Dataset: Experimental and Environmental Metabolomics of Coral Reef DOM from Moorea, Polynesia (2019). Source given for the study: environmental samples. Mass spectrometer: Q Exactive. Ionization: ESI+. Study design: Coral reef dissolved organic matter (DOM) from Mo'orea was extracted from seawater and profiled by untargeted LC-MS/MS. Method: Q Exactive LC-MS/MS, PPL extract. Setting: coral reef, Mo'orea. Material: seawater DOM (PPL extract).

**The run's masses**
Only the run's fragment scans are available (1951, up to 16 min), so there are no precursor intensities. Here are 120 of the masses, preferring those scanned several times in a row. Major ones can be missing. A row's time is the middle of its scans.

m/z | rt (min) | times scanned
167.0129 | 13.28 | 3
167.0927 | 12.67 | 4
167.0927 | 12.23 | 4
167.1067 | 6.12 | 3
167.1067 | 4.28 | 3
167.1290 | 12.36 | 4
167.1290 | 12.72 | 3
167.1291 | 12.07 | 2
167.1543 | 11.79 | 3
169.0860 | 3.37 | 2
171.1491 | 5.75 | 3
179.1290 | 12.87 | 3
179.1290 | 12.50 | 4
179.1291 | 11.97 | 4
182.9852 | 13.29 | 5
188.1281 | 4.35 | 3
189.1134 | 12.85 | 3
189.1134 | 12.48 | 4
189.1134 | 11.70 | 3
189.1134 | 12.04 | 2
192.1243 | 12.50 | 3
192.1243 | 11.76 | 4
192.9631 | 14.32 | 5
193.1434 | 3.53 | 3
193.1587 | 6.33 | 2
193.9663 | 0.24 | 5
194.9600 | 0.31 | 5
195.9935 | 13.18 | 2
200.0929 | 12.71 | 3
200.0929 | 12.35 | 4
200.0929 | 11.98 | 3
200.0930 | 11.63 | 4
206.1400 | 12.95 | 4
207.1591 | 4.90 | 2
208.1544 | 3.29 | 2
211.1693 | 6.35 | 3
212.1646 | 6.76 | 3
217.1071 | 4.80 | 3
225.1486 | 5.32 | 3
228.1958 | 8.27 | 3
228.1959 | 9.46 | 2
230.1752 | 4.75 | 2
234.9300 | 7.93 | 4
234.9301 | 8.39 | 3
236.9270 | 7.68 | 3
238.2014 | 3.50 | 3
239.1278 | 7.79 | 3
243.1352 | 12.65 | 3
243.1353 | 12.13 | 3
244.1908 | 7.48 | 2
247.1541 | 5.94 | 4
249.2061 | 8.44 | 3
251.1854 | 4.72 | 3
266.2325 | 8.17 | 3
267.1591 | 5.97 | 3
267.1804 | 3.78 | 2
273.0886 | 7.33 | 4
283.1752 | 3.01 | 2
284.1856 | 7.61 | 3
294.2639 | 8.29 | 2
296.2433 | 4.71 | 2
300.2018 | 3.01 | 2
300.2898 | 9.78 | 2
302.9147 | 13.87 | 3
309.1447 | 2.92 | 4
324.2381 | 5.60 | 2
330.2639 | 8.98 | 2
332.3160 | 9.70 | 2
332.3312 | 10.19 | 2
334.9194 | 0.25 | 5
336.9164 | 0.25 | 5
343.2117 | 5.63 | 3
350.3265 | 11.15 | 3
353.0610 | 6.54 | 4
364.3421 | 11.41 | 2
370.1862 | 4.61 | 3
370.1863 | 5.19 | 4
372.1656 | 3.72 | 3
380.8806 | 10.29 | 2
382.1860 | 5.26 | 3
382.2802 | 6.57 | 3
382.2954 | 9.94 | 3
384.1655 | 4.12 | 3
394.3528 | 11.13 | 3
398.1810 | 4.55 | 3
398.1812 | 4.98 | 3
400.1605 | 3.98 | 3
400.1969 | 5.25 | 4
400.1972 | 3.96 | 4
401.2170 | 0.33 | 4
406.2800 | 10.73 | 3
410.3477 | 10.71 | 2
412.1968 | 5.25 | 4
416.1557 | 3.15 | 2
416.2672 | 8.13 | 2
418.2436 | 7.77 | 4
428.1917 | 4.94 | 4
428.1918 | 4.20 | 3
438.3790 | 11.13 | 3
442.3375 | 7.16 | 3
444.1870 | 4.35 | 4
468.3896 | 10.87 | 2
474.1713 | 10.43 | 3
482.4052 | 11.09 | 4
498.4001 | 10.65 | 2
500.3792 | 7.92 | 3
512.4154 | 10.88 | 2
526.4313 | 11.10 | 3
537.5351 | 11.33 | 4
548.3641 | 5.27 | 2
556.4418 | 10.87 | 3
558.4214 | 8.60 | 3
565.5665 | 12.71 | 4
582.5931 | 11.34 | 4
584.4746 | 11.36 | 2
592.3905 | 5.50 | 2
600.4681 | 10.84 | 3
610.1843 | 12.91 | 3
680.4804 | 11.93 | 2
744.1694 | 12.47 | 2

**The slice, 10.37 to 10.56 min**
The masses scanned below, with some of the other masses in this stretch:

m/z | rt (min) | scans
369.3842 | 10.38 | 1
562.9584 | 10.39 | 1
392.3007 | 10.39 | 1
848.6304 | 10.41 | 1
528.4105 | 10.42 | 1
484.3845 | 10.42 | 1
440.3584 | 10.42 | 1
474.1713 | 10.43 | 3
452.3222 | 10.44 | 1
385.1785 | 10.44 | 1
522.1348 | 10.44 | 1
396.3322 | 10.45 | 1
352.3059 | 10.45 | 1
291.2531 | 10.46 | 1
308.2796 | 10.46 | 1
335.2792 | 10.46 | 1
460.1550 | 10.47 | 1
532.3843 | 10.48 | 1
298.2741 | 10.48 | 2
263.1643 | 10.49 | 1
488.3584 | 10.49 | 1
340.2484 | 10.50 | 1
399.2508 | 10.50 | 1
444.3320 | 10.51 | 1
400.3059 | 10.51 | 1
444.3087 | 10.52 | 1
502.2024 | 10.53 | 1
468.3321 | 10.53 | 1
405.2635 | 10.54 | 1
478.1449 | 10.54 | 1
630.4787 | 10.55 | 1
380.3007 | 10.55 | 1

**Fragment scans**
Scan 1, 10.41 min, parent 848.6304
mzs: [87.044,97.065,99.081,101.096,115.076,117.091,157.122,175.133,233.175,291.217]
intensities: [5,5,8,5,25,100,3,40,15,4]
Likely CC(O)COC(C)COC(C)COC(C)COC(C)COC(C)COC(C)COC(C)COC(C)COC(C)COC(C)COC(C)COC(C)COC(C)CO (C42H86O15, [M+NH4]+). Estimated probability 0.78. Likely class: Organooxygen compounds.
Possible structures for C42H86O15 [M+NH4]+ (probability):
- CC(O)COC(C)COC(C)COC(C)COC(C)COC(C)COC(C)COC(C)COC(C)COC(C)COC(C)COC(C)COC(C)COC(C)CO 0.78
- none of these 0.22
Fragment ions:
- 87.044 C4H7O2+
- 97.065 C6H9O+
- 99.081 C6H11O+
- 101.096 C6H13O+
- 115.076 C6H11O2+
- 117.091 C6H13O2+
- 175.133 C9H19O3+
- 233.175 C12H25O4+

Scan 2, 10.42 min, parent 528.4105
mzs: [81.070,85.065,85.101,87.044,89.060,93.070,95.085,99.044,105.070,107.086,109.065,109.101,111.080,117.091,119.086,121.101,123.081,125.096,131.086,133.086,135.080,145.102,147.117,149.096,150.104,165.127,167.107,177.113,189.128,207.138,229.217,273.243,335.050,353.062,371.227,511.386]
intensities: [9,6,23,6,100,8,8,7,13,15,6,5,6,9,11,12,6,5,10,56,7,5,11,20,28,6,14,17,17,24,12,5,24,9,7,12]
Ion C26H58NO9+, likely [M+NH4]+ of C26H54O9; structure open. Estimated probability 0.92. Likely class: Organooxygen compounds.
Possible structures for C26H54O9 [M+NH4]+ (probability):
- CCCCCCCCCCOCCOCCOCCOCCOCCOCCOCCOCCO 0.46
- CC(C)CCCCCCCOCCOCCOCCOCCOCCOCCOCCOCCO 0.05
- none of these 0.49
Fragment ions:
- 81.070 C6H9+
- 85.065 C5H9O+
- 85.101 C6H13+
- 87.044 C4H7O2+
- 89.060 C4H9O2+
- 93.070 C7H9+
- 95.085 C7H11+
- 99.044 C5H7O2+
- 105.070 C8H9+
- 107.086 C8H11+
- 109.065 C7H9O+
- 109.101 C8H13+
- 111.080 C7H11O+
- 117.091 C6H13O2+
- 119.086 C9H11+
- 121.101 C9H13+
- 123.081 C8H11O+
- 125.096 C8H13O+
- 131.086 C10H11+
- 133.086 C6H13O3+
- 135.080 C9H11O+
- 145.102 C11H13+
- 147.117 C11H15+
- 149.096 C10H13O+
- 150.104 C10H14O+•
- 165.127 C11H17O+
- 167.107 C10H15O2+
- 177.113 C8H17O4+
- 189.128 C13H17O+
- 207.138 C13H19O2+
- 229.217 C14H29O2+
- 273.243 C16H33O3+
- 371.227 C16H35O9+

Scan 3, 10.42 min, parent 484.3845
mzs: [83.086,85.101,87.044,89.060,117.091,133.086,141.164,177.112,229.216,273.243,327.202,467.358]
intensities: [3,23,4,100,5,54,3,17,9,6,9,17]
Tentatively CCCCCCCCCCOCCOCCOCCOCCOCCOCCOCCO or a related isomer (C24H50O8, [M+NH4]+). Estimated probability 0.65.
Fragment ions:
- 85.101 C6H13+
- 87.044 C4H7O2+
- 89.060 C4H9O2+
- 117.091 C6H13O2+
- 133.086 C6H13O3+
- 177.112 C8H17O4+
- 229.216 C14H29O2+
- 327.202 C14H31O8+
- 467.358 C24H51O8+

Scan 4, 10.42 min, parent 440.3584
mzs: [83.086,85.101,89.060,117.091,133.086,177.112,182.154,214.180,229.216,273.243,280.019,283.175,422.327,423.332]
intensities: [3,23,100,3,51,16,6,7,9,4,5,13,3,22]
Ion C22H50NO7+, likely [M+NH4]+ of C22H46O7; structure open. Estimated probability 0.98.
Possible structures for C22H46O7 [M+NH4]+ (probability):
- CCCCCCCCCCOCCOCCOCCOCCOCCOCCO 0.45
- CC(C)CCCCCCCOCCOCCOCCOCCOCCOCCO 0.06
- none of these 0.49
Fragment ions:
- 85.101 C6H13+
- 89.060 C4H9O2+
- 133.086 C6H13O3+
- 177.112 C8H17O4+
- 182.154 C11H20NO+
- 214.180 C12H24NO2+
- 229.216 C14H29O2+
- 283.175 C12H27O7+
- 423.332 C22H47O7+

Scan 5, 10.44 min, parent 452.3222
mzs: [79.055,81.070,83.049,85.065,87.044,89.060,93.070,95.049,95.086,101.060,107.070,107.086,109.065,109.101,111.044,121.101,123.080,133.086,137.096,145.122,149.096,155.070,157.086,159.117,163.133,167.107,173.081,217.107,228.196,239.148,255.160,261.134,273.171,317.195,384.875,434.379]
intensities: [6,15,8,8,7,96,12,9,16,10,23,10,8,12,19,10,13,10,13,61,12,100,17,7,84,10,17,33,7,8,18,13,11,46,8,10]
Likely Bis[2-(2-butoxyethoxy)ethyl] hexandioate, CCCCOCCOCCOC(=O)CCCCC(=O)OCCOCCOCCCC (C22H42O8, [M+NH4]+). Estimated probability 0.73.
Possible structures for C22H42O8 [M+NH4]+ (probability):
- Bis[2-(2-butoxyethoxy)ethyl] hexandioate, CCCCOCCOCCOC(=O)CCCCC(=O)OCCOCCOCCCC 0.73
- none of these 0.27
Fragment ions:
- 79.055 C6H7+
- 81.070 C6H9+
- 83.049 C5H7O+
- 85.065 C5H9O+
- 87.044 C4H7O2+
- 89.060 C4H9O2+
- 93.070 C7H9+
- 95.049 C6H7O+
- 95.086 C7H11+
- 101.060 C5H9O2+
- 107.070 C4H11O3+
- 107.086 C8H11+
- 109.065 C7H9O+
- 109.101 C8H13+
- 111.044 C6H7O2+
- 121.101 C9H13+
- 123.080 C8H11O+
- 133.086 C6H13O3+
- 137.096 C9H13O+
- 145.122 C8H17O2+
- 149.096 C10H13O+
- 155.070 C8H11O3+
- 157.086 C8H13O3+
- 159.117 C12H15+
- 163.133 C8H19O3+
- 167.107 C10H15O2+
- 173.081 C8H13O4+
- 217.107 C10H17O5+
- 228.196 C13H26NO2+

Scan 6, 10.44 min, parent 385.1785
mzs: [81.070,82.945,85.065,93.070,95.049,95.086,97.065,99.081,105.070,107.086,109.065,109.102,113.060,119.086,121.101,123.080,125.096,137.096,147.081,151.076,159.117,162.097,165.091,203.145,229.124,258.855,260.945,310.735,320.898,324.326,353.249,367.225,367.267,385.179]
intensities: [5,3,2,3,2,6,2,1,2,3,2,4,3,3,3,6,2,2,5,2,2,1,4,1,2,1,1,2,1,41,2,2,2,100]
Fragments with one fitting formula: 165.091 C10H13O2+, 159.117 C12H15+, 125.096 C8H13O+, 123.080 C8H11O+, 121.101 C9H13+, 119.086 C9H11+, 113.060 C6H9O2+, 109.102 C8H13+, 107.086 C8H11+, 105.070 C8H9+, 95.086 C7H11+, 93.070 C7H9+, 81.070 C6H9+. No formula scored well. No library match.

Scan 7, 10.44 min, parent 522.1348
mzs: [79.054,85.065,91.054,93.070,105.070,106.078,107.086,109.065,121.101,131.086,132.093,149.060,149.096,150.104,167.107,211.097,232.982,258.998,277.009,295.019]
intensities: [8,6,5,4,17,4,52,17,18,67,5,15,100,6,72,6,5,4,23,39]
Fragments with one fitting formula: 167.107 C10H15O2+, 149.096 C10H13O+, 131.086 C10H11+, 121.101 C9H13+, 109.065 C7H9O+, 107.086 C8H11+, 105.070 C8H9+, 85.065 C5H9O+, 79.054 C6H7+. Candidate ion formulas, none certain: C18H30NNaO13P+, score 0.18. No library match.

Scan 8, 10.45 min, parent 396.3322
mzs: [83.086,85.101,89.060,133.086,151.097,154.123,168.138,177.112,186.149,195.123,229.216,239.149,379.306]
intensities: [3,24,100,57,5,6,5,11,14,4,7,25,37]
Tentatively 2-[2-[2-[2-(2-decoxyethoxy)ethoxy]ethoxy]ethoxy]ethanol, CCCCCCCCCCOCCOCCOCCOCCOCCO or a related isomer (C20H42O6, [M+NH4]+). Estimated probability 0.50. Likely class: Organooxygen compounds.
Fragment ions:
- 85.101 C6H13+
- 89.060 C4H9O2+
- 133.086 C6H13O3+
- 151.097 C6H15O4+
- 154.123 C9H16NO+
- 168.138 C10H18NO+
- 177.112 C8H17O4+
- 186.149 C10H20NO2+
- 239.149 C10H23O6+
- 379.306 C20H43O6+

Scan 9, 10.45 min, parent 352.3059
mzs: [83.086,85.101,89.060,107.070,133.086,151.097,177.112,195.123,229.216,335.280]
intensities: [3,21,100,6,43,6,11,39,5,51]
Ion C18H42NO5+, likely [M+NH4]+ of C18H38O5; structure open. Estimated probability 0.99.
Possible structures for C18H38O5 [M+NH4]+ (probability):
- 2-[2-[2-(2-decoxyethoxy)ethoxy]ethoxy]ethanol, CCCCCCCCCCOCCOCCOCCOCCO 0.37
- 2-[2-[2-[2-(8-methylnonoxy)ethoxy]ethoxy]ethoxy]ethanol, CC(C)CCCCCCCOCCOCCOCCOCCO 0.05
- none of these 0.58
Fragment ions:
- 85.101 C6H13+
- 107.070 C4H11O3+
- 151.097 C6H15O4+
- 195.123 C8H19O5+
- 335.280 C18H39O5+

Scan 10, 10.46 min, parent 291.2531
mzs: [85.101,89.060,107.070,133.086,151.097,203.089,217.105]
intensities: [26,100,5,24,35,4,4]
Tentatively 2-[2-(2-decoxyethoxy)ethoxy]ethanol, CCCCCCCCCCOCCOCCOCCO or a related isomer (C16H34O4, [M+H]+). Estimated probability 0.55. Likely class: Organooxygen compounds.
Fragment ions:
- 85.101 C6H13+
- 107.070 C4H11O3+
- 151.097 C6H15O4+

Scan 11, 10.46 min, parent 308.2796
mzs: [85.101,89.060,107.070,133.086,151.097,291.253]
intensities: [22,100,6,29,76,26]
Comes out with scan 10, and the two masses fit one molecule, C16H34O4, as [M+H]+ there and [M+NH4]+ here. Tentatively 2-[2-(2-decoxyethoxy)ethoxy]ethanol, CCCCCCCCCCOCCOCCOCCO or a related isomer (C16H34O4, [M+NH4]+). Estimated probability 0.56.
Fragment ions:
- 85.101 C6H13+
- 107.070 C4H11O3+
- 151.097 C6H15O4+
- 291.253 C16H35O4+

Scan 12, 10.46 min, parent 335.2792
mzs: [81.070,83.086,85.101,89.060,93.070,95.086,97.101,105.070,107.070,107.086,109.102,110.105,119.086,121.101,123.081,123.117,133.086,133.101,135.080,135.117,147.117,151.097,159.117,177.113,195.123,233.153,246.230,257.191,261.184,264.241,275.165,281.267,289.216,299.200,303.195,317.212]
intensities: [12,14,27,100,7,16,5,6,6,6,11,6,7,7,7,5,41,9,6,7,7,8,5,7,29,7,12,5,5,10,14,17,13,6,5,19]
Elutes with scan 9, and the two masses fit one molecule, C18H38O5, as [M+NH4]+ there and [M+H]+ here. The ion is then C18H39O5+.
Fragment ions:
- 81.070 C6H9+
- 83.086 C6H11+
- 85.101 C6H13+
- 93.070 C7H9+
- 95.086 C7H11+
- 97.101 C7H13+
- 105.070 C8H9+
- 107.070 C4H11O3+
- 107.086 C8H11+
- 109.102 C8H13+
- 119.086 C9H11+
- 121.101 C9H13+
- 123.081 C8H11O+
- 123.117 C9H15+
- 133.101 C10H13+
- 135.080 C9H11O+
- 135.117 C10H15+
- 147.117 C11H15+
- 151.097 C6H15O4+
- 159.117 C12H15+
- 195.123 C8H19O5+

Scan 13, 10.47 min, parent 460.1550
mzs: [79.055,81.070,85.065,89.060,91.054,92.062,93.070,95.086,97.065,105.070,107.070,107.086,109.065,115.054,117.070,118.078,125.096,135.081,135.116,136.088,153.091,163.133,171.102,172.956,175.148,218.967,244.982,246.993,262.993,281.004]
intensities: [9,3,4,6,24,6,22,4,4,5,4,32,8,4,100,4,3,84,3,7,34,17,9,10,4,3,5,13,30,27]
Fragments with one fitting formula: 171.102 C9H15O3+, 163.133 C8H19O3+, 153.091 C9H13O2+, 135.081 C9H11O+, 117.070 C9H9+, 109.065 C7H9O+, 107.086 C8H11+, 93.070 C7H9+, 91.054 C7H7+, 89.060 C4H9O2+, 79.055 C6H7+. Possible markers: 91.054 (benzyl or tropylium). No formula scored well. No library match.

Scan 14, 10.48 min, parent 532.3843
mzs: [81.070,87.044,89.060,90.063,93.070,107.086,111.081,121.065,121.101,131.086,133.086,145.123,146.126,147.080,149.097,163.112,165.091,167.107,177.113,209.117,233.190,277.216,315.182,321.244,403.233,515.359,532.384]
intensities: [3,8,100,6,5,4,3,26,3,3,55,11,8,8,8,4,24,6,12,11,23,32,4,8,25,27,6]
Likely CC(C)(C)CC(C)(C)c1ccc(OCCOCCOCCOCCOCCOCCOCCO)cc1 (C28H50O8, [M+NH4]+). Estimated probability 0.77. Likely class: Benzene and substituted derivatives.
Possible structures for C28H50O8 [M+NH4]+ (probability):
- CC(C)(C)CC(C)(C)c1ccc(OCCOCCOCCOCCOCCOCCOCCO)cc1 0.77
- none of these 0.23
Fragment ions:
- 87.044 C4H7O2+
- 93.070 C7H9+
- 107.086 C8H11+
- 121.065 C8H9O+
- 145.123 C8H17O2+
- 147.080 C10H11O+
- 149.097 C10H13O+
- 165.091 C10H13O2+
- 167.107 C10H15O2+
- 209.117 C12H17O3+
- 233.190 C16H25O+
- 277.216 C18H29O2+
- 403.233 C20H35O8+
- 515.359 C28H51O8+
- 532.384 C28H54NO8+ (precursor)

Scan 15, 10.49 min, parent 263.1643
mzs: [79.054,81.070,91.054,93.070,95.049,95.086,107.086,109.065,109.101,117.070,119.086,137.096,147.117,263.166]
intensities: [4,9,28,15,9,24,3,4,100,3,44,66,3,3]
Composition C16H23O3+; not identified further. Estimated probability 1.00.
Fragment ions:
- 81.070 C6H9+
- 91.054 C7H7+
- 93.070 C7H9+
- 95.049 C6H7O+
- 95.086 C7H11+
- 109.101 C8H13+
- 119.086 C9H11+
- 137.096 C9H13O+
- 263.166 C16H23O3+ (precursor)

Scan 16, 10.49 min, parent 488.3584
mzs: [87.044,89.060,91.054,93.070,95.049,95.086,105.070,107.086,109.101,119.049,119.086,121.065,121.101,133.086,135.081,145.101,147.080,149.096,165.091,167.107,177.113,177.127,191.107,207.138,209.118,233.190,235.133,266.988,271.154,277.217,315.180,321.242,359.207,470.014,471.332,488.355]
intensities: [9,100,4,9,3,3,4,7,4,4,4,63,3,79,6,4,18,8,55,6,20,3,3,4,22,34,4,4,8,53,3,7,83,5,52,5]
Likely CC(C)(C)CC(C)(C)c1ccc(OCCOCCOCCOCCOCCOCCO)cc1 (C26H46O7, [M+NH4]+). Estimated probability 0.77. Likely class: Benzene and substituted derivatives.
Possible structures for C26H46O7 [M+NH4]+ (probability):
- CC(C)(C)CC(C)(C)c1ccc(OCCOCCOCCOCCOCCOCCO)cc1 0.77
- none of these 0.23
Fragment ions:
- 87.044 C4H7O2+
- 91.054 C7H7+
- 93.070 C7H9+
- 105.070 C8H9+
- 107.086 C8H11+
- 109.101 C8H13+
- 121.065 C8H9O+
- 135.081 C9H11O+
- 147.080 C10H11O+
- 149.096 C10H13O+
- 165.091 C10H13O2+
- 167.107 C10H15O2+
- 209.118 C12H17O3+
- 233.190 C16H25O+
- 235.133 C14H19O3+
- 271.154 C14H23O5+
- 359.207 C18H31O7+
- 471.332 C26H47O7+
- 488.355 C26H50NO7+ (precursor)

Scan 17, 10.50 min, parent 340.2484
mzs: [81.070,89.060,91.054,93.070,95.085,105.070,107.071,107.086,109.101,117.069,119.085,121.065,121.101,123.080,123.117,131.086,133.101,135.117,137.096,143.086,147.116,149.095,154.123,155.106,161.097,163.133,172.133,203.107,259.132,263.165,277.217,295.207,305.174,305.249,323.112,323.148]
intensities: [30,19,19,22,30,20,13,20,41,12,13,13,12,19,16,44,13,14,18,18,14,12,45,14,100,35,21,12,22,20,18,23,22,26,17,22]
Composition C19H34NO4+; not identified further. Estimated probability 0.99.
Fragment ions:
- 81.070 C6H9+
- 91.054 C7H7+
- 93.070 C7H9+
- 95.085 C7H11+
- 105.070 C8H9+
- 107.071 C4H11O3+
- 107.086 C8H11+
- 109.101 C8H13+
- 117.069 C9H9+
- 119.085 C9H11+
- 121.065 C8H9O+
- 121.101 C9H13+
- 123.080 C8H11O+
- 123.117 C9H15+
- 131.086 C10H11+
- 133.101 C10H13+
- 135.117 C10H15+
- 137.096 C9H13O+
- 143.086 C11H11+
- 147.116 C11H15+
- 154.123 C9H16NO+
- 155.106 C9H15O2+
- 161.097 C11H13O+
- 163.133 C8H19O3+
- 172.133 C9H18NO2+
- 263.165 C16H23O3+
- 277.217 C18H29O2+

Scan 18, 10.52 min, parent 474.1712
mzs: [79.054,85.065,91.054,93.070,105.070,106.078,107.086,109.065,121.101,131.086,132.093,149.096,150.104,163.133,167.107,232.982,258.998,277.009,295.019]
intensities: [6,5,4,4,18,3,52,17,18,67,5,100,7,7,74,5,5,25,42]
Fragments with one fitting formula: 167.107 C10H15O2+, 163.133 C8H19O3+, 149.096 C10H13O+, 131.086 C10H11+, 121.101 C9H13+, 109.065 C7H9O+, 107.086 C8H11+, 105.070 C8H9+, 79.054 C6H7+. No formula scored well. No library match.

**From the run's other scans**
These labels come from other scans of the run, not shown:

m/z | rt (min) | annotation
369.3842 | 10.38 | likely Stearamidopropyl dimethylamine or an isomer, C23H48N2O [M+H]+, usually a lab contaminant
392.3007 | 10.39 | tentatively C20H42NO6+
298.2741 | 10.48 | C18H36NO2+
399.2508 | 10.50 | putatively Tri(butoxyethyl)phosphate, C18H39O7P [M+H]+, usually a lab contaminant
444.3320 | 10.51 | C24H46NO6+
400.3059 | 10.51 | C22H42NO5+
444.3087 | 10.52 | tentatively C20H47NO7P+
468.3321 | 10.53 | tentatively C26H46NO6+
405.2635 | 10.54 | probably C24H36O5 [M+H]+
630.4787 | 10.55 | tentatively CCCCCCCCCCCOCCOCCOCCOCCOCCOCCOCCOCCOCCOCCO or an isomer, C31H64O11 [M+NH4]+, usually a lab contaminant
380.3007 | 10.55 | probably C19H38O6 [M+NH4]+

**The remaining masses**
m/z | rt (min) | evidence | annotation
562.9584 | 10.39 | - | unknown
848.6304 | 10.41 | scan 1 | likely CC(O)COC(C)COC(C)COC(C)COC(C)COC(C)COC(C)COC(C)COC(C)COC(C)COC(C)COC(C)COC(C)COC(C)CO, C42H86O15 [M+NH4]+, usually a lab contaminant
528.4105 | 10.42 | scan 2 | probably C26H54O9 [M+NH4]+, in a PEG-type series, so probably a contaminant
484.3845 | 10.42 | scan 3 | tentatively CCCCCCCCCCOCCOCCOCCOCCOCCOCCOCCO or an isomer, C24H50O8 [M+NH4]+, usually a lab contaminant
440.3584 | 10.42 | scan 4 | probably C22H46O7 [M+NH4]+, in a PEG-type series, so probably a contaminant
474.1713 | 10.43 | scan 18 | unknown
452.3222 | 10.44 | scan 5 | likely Bis[2-(2-butoxyethoxy)ethyl] hexandioate, C22H42O8 [M+NH4]+, usually a lab contaminant
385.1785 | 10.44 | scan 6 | unknown
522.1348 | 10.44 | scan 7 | unknown
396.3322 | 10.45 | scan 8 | tentatively 2-[2-[2-[2-(2-decoxyethoxy)ethoxy]ethoxy]ethoxy]ethanol or an isomer, C20H42O6 [M+NH4]+, usually a lab contaminant
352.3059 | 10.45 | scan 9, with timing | probably [M+NH4]+ of the molecule that gives 335.2792 (C18H38O5)
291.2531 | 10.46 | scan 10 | tentatively 2-[2-(2-decoxyethoxy)ethoxy]ethanol or an isomer, C16H34O4 [M+H]+, usually a lab contaminant
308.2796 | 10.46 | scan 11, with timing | probably [M+NH4]+ of the molecule that gives 291.2531 (tentatively 2-[2-(2-decoxyethoxy)ethoxy]ethanol or an isomer), usually a lab contaminant
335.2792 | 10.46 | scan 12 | probably C18H38O5 [M+H]+
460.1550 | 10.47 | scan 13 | unknown
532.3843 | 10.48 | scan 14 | likely CC(C)(C)CC(C)(C)c1ccc(OCCOCCOCCOCCOCCOCCOCCO)cc1, C28H50O8 [M+NH4]+, usually a lab contaminant
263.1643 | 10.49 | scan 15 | C16H23O3+
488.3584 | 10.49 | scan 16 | likely CC(C)(C)CC(C)(C)c1ccc(OCCOCCOCCOCCOCCOCCO)cc1, C26H46O7 [M+NH4]+, usually a lab contaminant
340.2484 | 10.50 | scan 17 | C19H34NO4+
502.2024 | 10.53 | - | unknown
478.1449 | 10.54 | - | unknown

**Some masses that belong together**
- At 10.46 min, 2 masses probably come from one molecule, tentatively 2-[2-(2-decoxyethoxy)ethoxy]ethanol or an isomer (C16H34O4), usually a lab contaminant: 291.2531 [M+H]+ and 308.2796 [M+NH4]+.
- At 10.46 min, 2 masses probably come from one molecule, C18H38O5: 335.2792 [M+H]+ and 352.3059 [M+NH4]+.